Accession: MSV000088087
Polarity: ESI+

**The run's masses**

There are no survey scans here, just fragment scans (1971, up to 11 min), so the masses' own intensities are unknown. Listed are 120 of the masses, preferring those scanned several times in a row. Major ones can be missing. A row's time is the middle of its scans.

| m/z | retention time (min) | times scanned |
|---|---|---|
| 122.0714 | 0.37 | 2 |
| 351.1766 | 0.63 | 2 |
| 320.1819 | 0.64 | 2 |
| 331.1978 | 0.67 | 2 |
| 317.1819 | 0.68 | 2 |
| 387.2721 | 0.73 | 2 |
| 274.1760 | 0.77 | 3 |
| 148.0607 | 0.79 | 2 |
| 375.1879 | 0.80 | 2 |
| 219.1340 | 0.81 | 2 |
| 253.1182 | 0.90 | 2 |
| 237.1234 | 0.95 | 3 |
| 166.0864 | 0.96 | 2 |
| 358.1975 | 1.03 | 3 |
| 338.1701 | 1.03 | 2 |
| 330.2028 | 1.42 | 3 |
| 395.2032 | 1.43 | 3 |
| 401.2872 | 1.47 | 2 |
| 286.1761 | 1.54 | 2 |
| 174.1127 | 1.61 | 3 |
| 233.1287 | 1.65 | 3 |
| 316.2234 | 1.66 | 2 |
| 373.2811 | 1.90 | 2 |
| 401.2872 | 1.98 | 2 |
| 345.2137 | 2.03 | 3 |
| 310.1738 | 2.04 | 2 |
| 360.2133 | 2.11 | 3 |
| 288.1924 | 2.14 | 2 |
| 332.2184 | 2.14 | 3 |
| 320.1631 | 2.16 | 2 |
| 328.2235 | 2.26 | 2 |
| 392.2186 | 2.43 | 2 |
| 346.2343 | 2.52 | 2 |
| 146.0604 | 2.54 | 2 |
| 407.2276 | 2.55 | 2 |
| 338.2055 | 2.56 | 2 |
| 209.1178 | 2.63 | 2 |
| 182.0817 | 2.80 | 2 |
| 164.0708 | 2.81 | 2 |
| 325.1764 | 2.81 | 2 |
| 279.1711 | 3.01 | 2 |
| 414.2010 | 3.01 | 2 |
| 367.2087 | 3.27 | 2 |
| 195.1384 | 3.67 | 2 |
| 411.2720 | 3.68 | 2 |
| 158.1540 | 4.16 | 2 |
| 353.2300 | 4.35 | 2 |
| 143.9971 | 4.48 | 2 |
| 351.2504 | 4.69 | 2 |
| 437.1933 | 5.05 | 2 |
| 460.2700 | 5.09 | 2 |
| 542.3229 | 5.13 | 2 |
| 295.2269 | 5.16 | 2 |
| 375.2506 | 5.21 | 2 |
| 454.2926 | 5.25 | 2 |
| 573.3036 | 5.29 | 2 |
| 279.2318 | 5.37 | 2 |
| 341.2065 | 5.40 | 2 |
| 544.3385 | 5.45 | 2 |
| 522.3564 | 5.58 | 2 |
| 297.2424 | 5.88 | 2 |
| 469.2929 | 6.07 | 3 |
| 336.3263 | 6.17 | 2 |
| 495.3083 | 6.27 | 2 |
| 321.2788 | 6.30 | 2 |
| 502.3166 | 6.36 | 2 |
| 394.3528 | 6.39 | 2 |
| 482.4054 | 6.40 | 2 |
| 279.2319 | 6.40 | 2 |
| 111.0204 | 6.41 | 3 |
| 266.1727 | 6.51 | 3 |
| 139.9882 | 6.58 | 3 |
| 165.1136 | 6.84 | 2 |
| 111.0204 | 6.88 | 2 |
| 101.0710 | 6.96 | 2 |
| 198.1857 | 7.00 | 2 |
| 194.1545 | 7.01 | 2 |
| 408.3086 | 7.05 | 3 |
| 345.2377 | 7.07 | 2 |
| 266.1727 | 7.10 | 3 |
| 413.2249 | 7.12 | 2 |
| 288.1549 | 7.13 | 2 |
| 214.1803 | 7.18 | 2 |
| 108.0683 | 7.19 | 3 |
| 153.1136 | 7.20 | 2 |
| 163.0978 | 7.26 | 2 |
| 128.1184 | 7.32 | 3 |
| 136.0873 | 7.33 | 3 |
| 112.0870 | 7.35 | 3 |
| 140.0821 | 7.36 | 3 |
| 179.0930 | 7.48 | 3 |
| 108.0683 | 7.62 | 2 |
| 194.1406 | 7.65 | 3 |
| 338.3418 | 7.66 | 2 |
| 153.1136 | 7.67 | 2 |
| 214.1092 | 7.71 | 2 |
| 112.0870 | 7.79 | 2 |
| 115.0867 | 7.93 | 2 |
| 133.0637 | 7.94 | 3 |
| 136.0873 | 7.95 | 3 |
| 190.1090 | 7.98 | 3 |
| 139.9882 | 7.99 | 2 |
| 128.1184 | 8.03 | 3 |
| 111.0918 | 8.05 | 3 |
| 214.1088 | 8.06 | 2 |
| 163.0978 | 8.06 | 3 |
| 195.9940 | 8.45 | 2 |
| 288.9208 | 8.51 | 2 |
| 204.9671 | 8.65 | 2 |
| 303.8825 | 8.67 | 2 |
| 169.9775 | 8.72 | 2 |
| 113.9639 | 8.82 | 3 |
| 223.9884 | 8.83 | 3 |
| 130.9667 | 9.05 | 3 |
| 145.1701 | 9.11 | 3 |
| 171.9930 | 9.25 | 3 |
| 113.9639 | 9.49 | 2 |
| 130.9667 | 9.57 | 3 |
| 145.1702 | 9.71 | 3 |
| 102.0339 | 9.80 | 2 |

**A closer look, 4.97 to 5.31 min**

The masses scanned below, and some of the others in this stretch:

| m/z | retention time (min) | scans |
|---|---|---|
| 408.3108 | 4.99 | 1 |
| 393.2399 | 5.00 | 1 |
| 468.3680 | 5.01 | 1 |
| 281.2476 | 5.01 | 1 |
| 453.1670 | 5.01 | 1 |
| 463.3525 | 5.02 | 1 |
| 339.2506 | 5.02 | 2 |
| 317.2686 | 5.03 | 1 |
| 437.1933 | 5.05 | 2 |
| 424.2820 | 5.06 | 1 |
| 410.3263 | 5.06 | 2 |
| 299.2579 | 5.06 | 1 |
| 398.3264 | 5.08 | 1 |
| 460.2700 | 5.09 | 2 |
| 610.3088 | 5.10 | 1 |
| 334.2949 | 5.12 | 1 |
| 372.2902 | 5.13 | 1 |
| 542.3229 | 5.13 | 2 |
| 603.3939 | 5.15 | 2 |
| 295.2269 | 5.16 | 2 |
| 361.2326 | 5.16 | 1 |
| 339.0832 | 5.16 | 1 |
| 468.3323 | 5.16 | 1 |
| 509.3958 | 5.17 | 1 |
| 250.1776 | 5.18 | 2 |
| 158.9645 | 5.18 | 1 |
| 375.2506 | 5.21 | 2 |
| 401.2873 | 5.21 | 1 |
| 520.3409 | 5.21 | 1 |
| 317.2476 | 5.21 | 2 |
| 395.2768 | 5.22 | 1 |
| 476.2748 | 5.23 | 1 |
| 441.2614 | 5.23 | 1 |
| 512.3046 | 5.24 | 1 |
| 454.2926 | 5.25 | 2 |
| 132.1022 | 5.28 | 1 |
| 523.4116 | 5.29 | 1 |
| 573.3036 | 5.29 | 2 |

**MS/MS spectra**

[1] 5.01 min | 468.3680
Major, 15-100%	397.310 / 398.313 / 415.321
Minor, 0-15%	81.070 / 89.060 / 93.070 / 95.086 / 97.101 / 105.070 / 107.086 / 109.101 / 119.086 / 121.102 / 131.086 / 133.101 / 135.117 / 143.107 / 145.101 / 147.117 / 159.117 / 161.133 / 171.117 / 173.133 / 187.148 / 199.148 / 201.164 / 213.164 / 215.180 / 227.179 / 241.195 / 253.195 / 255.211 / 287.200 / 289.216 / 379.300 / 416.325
Neutral formula C27H46O5 ([M+NH4]+); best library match trihydroxycholestanoic acid, SMILES CC(CCCC(C)C1CCC2C3C(O)CC4CC(O)CCC4(C)C3CC(O)C12C)C(=O)O. (Lipids and lipid-like molecules > Steroids and steroid derivatives).
Peak formulas, by exact mass: 81.070 = C6H9+; 93.070 = C7H9+; 95.086 = C7H11+; 97.101 = C7H13+; 105.070 = C8H9+; 107.086 = C8H11+; 109.101 = C8H13+; 119.086 = C9H11+; 121.102 = C9H13+; 131.086 = C10H11+; 133.101 = C10H13+; 135.117 = C10H15+; 145.101 = C11H13+; 147.117 = C11H15+; 159.117 = C12H15+; 161.133 = C12H17+; 171.117 = C13H15+; 173.133 = C13H17+; 187.148 = C14H19+; 199.148 = C15H19+; 201.164 = C15H21+; 213.164 = C16H21+; 215.180 = C16H23+; 227.179 = C17H23+; 241.195 = C18H25+; 253.195 = C19H25+; 255.211 = C19H27+; 379.300 = C27H39O+; 397.310 = C27H41O2+; 415.321 = C27H43O3+ (loss of 2 H2O + NH3)

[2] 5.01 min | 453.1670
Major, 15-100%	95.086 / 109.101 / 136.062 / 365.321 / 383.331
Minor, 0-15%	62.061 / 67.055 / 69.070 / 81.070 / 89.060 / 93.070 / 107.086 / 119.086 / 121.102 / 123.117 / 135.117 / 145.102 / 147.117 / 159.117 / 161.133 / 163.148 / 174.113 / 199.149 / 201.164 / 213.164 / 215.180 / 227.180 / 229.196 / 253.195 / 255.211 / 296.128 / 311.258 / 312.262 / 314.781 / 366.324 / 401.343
Low-mass fragments fit 163.148 C12H19+, 161.133 C12H17+, 159.117 C12H15+, 147.117 C11H15+, 145.102 C11H13+, 136.062 C5H6N5+, 135.117 C10H15+, 123.117 C9H15+, 121.102 C9H13+, 119.086 C9H11+, 109.101 C8H13+, 107.086 C8H11+, 95.086 C7H11+, 93.070 C7H9+, 89.060 C4H9O2+, 81.070 C6H9+, 69.070 C5H9+, 67.055 C5H7+, 62.061 C2H8NO+.

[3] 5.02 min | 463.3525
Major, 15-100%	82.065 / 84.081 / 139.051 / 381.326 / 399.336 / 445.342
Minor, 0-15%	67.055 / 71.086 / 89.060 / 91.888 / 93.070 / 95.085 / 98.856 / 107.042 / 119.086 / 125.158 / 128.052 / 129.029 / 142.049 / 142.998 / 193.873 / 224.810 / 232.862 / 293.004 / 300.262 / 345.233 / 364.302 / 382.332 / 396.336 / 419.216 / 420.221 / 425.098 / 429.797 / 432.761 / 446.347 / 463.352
Tentative composition C27H47N2O4+.
Peak formulas, by exact mass: 67.055 = C5H7+; 71.086 = C5H11+; 82.065 = C5H8N+; 84.081 = C5H10N+; 93.070 = C7H9+; 95.085 = C7H11+; 119.086 = C9H11+; 139.051 = C6H7N2O2+; 142.049 = C6H8NO3+; 381.326 = C26H41N2+; 399.336 = C26H43N2O+ (loss of CH2O2 + H2O); 445.342 = C27H45N2O3+ (loss of H2O); 463.352 = precursor

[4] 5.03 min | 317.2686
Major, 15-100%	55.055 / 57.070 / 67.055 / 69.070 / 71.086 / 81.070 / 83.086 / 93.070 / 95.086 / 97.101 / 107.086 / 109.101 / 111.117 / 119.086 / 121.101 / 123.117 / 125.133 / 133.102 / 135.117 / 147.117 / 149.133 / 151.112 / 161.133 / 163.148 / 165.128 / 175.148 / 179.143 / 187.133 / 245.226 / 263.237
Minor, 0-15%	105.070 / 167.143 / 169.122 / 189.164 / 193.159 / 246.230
[M+H]+ of C18H36O4; probably 9,10-Dihydroxystearic acid, CCCCCCCCC(O)C(O)CCCCCCCC(=O)O or a near isomer. Class: Fatty Acyls.
Peak formulas, by exact mass: 55.055 = C4H7+; 57.070 = C4H9+; 67.055 = C5H7+; 69.070 = C5H9+; 71.086 = C5H11+; 81.070 = C6H9+; 83.086 = C6H11+; 93.070 = C7H9+; 95.086 = C7H11+; 97.101 = C7H13+; 105.070 = C8H9+; 107.086 = C8H11+; 109.101 = C8H13+; 111.117 = C8H15+; 119.086 = C9H11+; 121.101 = C9H13+; 123.117 = C9H15+; 125.133 = C9H17+; 133.102 = C10H13+; 135.117 = C10H15+; 147.117 = C11H15+; 149.133 = C11H17+; 151.112 = C10H15O+; 161.133 = C12H17+; 163.148 = C12H19+; 165.128 = C11H17O+; 167.143 = C11H19O+; 169.122 = C10H17O2+; 187.133 = C10H19O3+; 245.226 = C18H29+; 263.237 = C18H31O+ (loss of 3 H2O)

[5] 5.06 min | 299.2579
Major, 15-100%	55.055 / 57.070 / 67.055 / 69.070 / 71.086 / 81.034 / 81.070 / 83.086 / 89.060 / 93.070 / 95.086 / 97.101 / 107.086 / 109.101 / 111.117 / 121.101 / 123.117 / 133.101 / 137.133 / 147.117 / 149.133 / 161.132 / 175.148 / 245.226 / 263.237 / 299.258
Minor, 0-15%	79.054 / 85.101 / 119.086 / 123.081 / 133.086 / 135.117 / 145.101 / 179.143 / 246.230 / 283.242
Comes out with scan 4, and the two masses fit one molecule, C18H36O4, as [M+H]+ there and [M+H-H2O]+ here. The ion is then C18H35O3+.
Peak formulas, by exact mass: 55.055 = C4H7+; 57.070 = C4H9+; 67.055 = C5H7+; 69.070 = C5H9+; 71.086 = C5H11+; 79.054 = C6H7+; 81.034 = C5H5O+; 81.070 = C6H9+; 83.086 = C6H11+; 85.101 = C6H13+; 93.070 = C7H9+; 95.086 = C7H11+; 97.101 = C7H13+; 107.086 = C8H11+; 109.101 = C8H13+; 111.117 = C8H15+; 119.086 = C9H11+; 121.101 = C9H13+; 123.081 = C8H11O+; 123.117 = C9H15+; 133.101 = C10H13+; 135.117 = C10H15+; 137.133 = C10H17+; 145.101 = C11H13+; 147.117 = C11H15+; 149.133 = C11H17+; 161.132 = C12H17+; 245.226 = C18H29+ (loss of 3 H2O); 263.237 = C18H31O+ (loss of 2 H2O); 299.258 = precursor

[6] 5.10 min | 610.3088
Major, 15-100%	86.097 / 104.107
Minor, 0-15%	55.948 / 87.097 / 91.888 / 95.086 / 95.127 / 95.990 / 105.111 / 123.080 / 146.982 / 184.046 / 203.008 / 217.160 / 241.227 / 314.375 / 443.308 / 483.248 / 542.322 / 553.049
Low-mass fragments fit 104.107 C5H14NO+, 86.097 C5H12N+.

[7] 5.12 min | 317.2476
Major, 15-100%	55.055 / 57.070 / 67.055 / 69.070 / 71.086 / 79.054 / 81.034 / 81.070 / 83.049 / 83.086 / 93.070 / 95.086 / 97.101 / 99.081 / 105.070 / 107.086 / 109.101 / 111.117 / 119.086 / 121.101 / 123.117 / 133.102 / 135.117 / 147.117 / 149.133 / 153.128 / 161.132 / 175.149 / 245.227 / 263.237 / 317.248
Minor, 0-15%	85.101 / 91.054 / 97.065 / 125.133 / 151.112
Ion formula C21H33O2+; adduct and structure open.
Peak formulas, by exact mass: 55.055 = C4H7+; 57.070 = C4H9+; 67.055 = C5H7+; 69.070 = C5H9+; 71.086 = C5H11+; 79.054 = C6H7+; 81.034 = C5H5O+; 81.070 = C6H9+; 83.049 = C5H7O+; 83.086 = C6H11+; 85.101 = C6H13+; 91.054 = C7H7+; 93.070 = C7H9+; 95.086 = C7H11+; 97.065 = C6H9O+; 97.101 = C7H13+; 99.081 = C6H11O+; 105.070 = C8H9+; 107.086 = C8H11+; 109.101 = C8H13+; 111.117 = C8H15+; 119.086 = C9H11+; 121.101 = C9H13+; 123.117 = C9H15+; 125.133 = C9H17+; 133.102 = C10H13+; 135.117 = C10H15+; 147.117 = C11H15+; 149.133 = C11H17+; 151.112 = C10H15O+; 153.128 = C10H17O+; 161.132 = C12H17+; 175.149 = C13H19+; 245.227 = C18H29+ (loss of C3H4O2); 263.237 = C18H31O+ (loss of C3H2O); 317.248 = precursor

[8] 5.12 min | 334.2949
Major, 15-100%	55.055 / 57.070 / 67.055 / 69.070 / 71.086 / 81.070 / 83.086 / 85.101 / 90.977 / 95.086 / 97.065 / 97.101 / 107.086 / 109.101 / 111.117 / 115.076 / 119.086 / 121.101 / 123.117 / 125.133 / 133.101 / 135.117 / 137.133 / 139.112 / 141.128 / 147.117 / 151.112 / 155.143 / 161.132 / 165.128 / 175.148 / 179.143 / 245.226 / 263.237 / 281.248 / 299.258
Tentative: 9,10-Dihydroxystearic acid (C18H36O4, [M+NH4]+), CCCCCCCCC(O)C(O)CCCCCCCC(=O)O, or a close isomer. Chain, branch and double-bond positions are not determined. (Fatty Acyls).
Peak formulas, by exact mass: 55.055 = C4H7+; 57.070 = C4H9+; 67.055 = C5H7+; 69.070 = C5H9+; 71.086 = C5H11+; 81.070 = C6H9+; 83.086 = C6H11+; 95.086 = C7H11+; 97.101 = C7H13+; 109.101 = C8H13+; 245.226 = C18H29+; 263.237 = C18H31O+; 281.248 = C18H33O2+ (loss of 2 H2O + NH3); 299.258 = C18H35O3+ (loss of H2O + NH3)

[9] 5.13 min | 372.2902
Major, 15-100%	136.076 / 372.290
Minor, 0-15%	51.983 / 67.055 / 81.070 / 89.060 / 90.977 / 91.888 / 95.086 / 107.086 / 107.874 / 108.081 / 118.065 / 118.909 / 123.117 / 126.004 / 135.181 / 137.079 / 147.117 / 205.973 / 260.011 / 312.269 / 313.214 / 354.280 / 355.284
Tentative composition C24H38NO2+.
Peak formulas, by exact mass: 67.055 = C5H7+; 81.070 = C6H9+; 95.086 = C7H11+; 107.086 = C8H11+; 108.081 = C7H10N+; 118.065 = C8H8N+; 136.076 = C8H10NO+; 147.117 = C11H15+; 312.269 = C22H34N+ (loss of C2H4O2); 354.280 = C24H36NO+ (loss of H2O); 372.290 = precursor

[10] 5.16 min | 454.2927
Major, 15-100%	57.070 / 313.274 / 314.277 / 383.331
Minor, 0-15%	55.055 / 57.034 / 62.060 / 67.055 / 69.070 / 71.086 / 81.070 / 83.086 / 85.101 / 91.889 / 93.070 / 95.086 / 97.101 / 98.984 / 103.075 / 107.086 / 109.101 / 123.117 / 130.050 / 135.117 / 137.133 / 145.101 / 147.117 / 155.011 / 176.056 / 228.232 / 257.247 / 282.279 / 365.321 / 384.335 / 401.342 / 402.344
Lipid: LPE 16:0 (C21H44NO7P, [M+H]+).
Peak formulas, by exact mass: 57.034 = C3H5O+; 57.070 = C4H9+; 62.060 = C2H8NO+; 69.070 = C5H9+; 71.086 = C5H11+; 81.070 = C6H9+; 83.086 = C6H11+; 85.101 = C6H13+; 95.086 = C7H11+; 109.101 = C8H13+; 282.279 = C18H36NO+; 313.274 = C19H37O3+

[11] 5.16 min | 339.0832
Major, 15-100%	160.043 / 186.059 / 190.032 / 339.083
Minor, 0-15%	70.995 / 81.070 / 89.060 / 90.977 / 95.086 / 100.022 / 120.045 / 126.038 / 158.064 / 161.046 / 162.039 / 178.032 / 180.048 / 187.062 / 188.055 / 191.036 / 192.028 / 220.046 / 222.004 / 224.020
Formula C15H18N2O3S2, ion [M+H]+. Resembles Pyochelin Methyl Ester (COC(=O)C1CSC(C2CSC(c3ccccc3O)=N2)N1C) but not peak for peak; possibly an isomer. Class: Organic acids and derivatives / Carboxylic acids and derivatives.
Peak formulas, by exact mass: 70.995 = C3H3S+; 81.070 = C6H9+; 100.022 = C4H6NS+; 120.045 = C7H6NO+; 126.038 = C6H8NS+; 158.064 = C7H12NOS+; 160.043 = C6H10NO2S+; 180.048 = C9H10NOS+; 186.059 = C8H12NO2S+; 190.032 = C10H8NOS+; 222.004 = C10H8NOS2+; 339.083 = precursor

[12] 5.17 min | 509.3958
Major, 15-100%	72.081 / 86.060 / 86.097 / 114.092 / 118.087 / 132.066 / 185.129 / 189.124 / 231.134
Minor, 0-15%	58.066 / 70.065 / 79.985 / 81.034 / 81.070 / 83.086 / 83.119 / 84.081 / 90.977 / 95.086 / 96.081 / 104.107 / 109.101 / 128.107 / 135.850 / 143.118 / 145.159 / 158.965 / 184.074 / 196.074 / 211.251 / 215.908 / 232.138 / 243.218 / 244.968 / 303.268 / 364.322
Tentative formulas, best first: C29H53N2O5+ 0.53. Assuming C29H53N2O5+: peaks explained: 364.322 C23H42NO2+, 303.268 C21H35O+, 231.134 C10H19N2O4+, 189.124 C8H17N2O3+, 185.129 C9H17N2O2+, 145.159 C9H21O+, 143.118 C7H15N2O+, 132.066 C5H10NO3+, 128.107 C7H14NO+, 118.087 C5H12NO2+, 114.092 C6H12NO+, 109.101 C8H13+, 104.107 C5H14NO+, 96.081 C6H10N+, 95.086 C7H11+, 86.097 C5H12N+, 86.060 C4H8NO+, 84.081 C5H10N+, 83.086 C6H11+, 81.070 C6H9+, 81.034 C5H5O+, 72.081 C4H10N+, 70.065 C4H8N+, 58.066 C3H8N+.

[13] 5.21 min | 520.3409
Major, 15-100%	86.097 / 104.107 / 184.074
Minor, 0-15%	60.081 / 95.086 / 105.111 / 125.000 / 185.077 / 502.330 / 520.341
[M+H]+ of LPC 18:2, C26H50NO7P (rule-based lipid annotation).
Peak formulas, by exact mass: 60.081 = C3H10N+; 86.097 = C5H12N+; 104.107 = C5H14NO+; 125.000 = C2H6O4P+; 184.074 = C5H15NO4P+; 520.341 = precursor

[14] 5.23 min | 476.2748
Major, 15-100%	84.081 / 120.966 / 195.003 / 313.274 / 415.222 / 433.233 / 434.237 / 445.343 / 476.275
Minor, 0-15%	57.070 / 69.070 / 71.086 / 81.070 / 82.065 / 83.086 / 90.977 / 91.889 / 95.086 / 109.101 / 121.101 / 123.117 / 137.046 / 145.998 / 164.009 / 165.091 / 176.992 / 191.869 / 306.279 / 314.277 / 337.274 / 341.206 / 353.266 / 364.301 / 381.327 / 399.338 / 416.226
Comes out with scan 10, and the two masses fit one molecule, C21H44NO7P, as [M+H]+ there and [M+Na]+ here. Level 3: C21H44NO7P | [M+Na]+ | LPE 16:0 or isomer. (lysophosphatidylethanolamine).
Peak formulas, by exact mass: 57.070 = C4H9+; 69.070 = C5H9+; 71.086 = C5H11+; 81.070 = C6H9+; 83.086 = C6H11+; 95.086 = C7H11+; 109.101 = C8H13+; 123.117 = C9H15+; 145.998 = C2H6NNaO3P+; 164.009 = C2H8NNaO4P+; 176.992 = C3H7NaO5P+; 195.003 = C3H9NaO6P+; 313.274 = C19H37O3+; 353.266 = C19H38NaO4+; 415.222 = C19H37NaO6P+ (loss of C2H7NO); 433.233 = C19H39NaO7P+ (loss of C2H5N); 476.275 = precursor

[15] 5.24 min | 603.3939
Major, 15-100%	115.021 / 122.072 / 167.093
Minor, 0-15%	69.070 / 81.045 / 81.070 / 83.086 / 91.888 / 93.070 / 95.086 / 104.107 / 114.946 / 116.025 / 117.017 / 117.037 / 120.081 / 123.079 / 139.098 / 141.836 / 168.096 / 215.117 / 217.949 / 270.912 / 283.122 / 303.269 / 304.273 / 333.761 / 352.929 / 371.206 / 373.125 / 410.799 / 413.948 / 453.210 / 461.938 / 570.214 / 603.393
Low-mass fragments fit 167.093 C7H11N4O+, 139.098 C6H11N4+, 122.072 C6H8N3+, 81.070 C6H9+.

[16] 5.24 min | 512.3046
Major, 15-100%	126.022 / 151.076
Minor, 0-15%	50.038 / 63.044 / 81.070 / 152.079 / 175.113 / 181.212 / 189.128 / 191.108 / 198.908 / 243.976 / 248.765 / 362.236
Likely formula C27H45NO6S ([M+H]+, ion C27H46NO6S+).
Ranked candidates for C27H45NO6S [M+H]+: Cc1c(O)cc2c(c1C)OC(C)(CCCC(C)CCCC(C)CCC(=O)NCCS(=O)(=O)O)CC2 (in silico), p=0.17; other, p=0.83
Peak formulas, by exact mass: 81.070 = C6H9+; 126.022 = C2H8NO3S+; 151.076 = C9H11O2+; 175.113 = C12H15O+; 189.128 = C13H17O+; 191.108 = C12H15O2+; 362.236 = C18H36NO4S+

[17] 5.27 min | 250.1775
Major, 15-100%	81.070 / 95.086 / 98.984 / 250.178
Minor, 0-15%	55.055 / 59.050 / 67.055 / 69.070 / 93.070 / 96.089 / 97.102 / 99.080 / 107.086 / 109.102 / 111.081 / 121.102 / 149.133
Ion formula C13H25NNaO2+; adduct and structure open. Another ion of the same compound would help confirm this.
Peak formulas, by exact mass: 55.055 = C4H7+; 59.050 = C3H7O+; 67.055 = C5H7+; 69.070 = C5H9+; 81.070 = C6H9+; 93.070 = C7H9+; 95.086 = C7H11+; 97.102 = C7H13+; 99.080 = C6H11O+; 107.086 = C8H11+; 109.102 = C8H13+; 111.081 = C7H11O+; 121.102 = C9H13+; 149.133 = C11H17+; 250.178 = precursor

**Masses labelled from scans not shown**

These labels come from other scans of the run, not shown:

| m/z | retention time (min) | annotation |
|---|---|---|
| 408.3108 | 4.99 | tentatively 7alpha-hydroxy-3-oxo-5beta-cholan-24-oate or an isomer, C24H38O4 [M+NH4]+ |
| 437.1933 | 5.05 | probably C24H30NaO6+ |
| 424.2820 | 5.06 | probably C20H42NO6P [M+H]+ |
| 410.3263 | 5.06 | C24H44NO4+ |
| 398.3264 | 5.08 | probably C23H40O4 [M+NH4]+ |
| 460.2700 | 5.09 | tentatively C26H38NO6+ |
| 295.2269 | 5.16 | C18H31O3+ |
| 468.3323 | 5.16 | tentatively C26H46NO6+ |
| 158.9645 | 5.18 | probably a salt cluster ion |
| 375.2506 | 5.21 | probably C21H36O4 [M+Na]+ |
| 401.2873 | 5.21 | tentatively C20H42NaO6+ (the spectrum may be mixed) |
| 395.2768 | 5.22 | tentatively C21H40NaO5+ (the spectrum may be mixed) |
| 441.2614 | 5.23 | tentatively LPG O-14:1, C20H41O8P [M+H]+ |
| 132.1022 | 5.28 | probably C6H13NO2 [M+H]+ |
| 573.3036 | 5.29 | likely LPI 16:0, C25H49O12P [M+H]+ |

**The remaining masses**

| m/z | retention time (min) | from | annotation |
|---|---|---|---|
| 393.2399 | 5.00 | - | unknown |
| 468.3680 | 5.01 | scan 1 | putatively trihydroxycholestanoic acid, C27H46O5 [M+NH4]+ |
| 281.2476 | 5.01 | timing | probably [M+H-2H2O]+ of the molecule that gives 317.2686 (likely 9,10-Dihydroxystearic acid or an isomer) |
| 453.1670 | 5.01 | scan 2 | unknown |
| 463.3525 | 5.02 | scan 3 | tentatively C27H47N2O4+ |
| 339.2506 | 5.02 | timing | probably [M+Na]+ of the molecule that gives 317.2686 (likely 9,10-Dihydroxystearic acid or an isomer) |
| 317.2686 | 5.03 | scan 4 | likely 9,10-Dihydroxystearic acid or an isomer, C18H36O4 [M+H]+ |
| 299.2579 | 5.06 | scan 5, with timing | probably [M+H-H2O]+ of the molecule that gives 317.2686 (likely 9,10-Dihydroxystearic acid or an isomer) |
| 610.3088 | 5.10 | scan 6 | unknown |
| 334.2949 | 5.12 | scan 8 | tentatively 9,10-Dihydroxystearic acid or an isomer, C18H36O4 [M+NH4]+ |
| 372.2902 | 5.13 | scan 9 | tentatively C24H38NO2+ |
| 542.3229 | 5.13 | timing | probably [M+Na]+ of the molecule that gives 520.3409 (LPC 18:2) |
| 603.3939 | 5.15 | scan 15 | unknown |
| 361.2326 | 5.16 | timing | probably [M+2Na-H]+ of the molecule that gives 334.2949 (tentatively 9,10-Dihydroxystearic acid or an isomer) |
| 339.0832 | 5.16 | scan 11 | tentatively Pyochelin Methyl Ester or an isomer, C15H18N2O3S2 [M+H]+ |
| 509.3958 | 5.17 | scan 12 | unknown |
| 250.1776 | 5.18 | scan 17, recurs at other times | probably C13H25NNaO2+ (perhaps background, or a peak's tail) |
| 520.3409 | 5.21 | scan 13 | LPC 18:2, C26H50NO7P [M+H]+ |
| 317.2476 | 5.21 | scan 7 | C21H33O2+ |
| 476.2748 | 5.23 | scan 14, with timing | probably [M+Na]+ of the molecule that gives 454.2926 (LPE 16:0) |
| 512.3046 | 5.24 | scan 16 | probably C27H45NO6S [M+H]+ |
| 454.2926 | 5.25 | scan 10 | LPE 16:0, C21H44NO7P [M+H]+ |
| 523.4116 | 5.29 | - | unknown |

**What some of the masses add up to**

- At 5.03 min, 4 masses probably come from one molecule, likely 9,10-Dihydroxystearic acid or an isomer (C18H36O4): 317.2686 [M+H]+, 339.2506 [M+Na]+, 299.2579 [M+H-H2O]+ and 281.2476 [M+H-2H2O]+.
- At 5.12 min, 2 masses probably come from one molecule, tentatively 9,10-Dihydroxystearic acid or an isomer (C18H36O4): 334.2949 [M+NH4]+ and 361.2326 [M+2Na-H]+.
- At 5.21 min, 2 masses probably come from one molecule, LPC 18:2 (C26H50NO7P): 520.3409 [M+H]+ and 542.3229 [M+Na]+.
- At 5.25 min, 2 masses probably come from one molecule, LPE 16:0 (C21H44NO7P): 454.2926 [M+H]+ and 476.2748 [M+Na]+.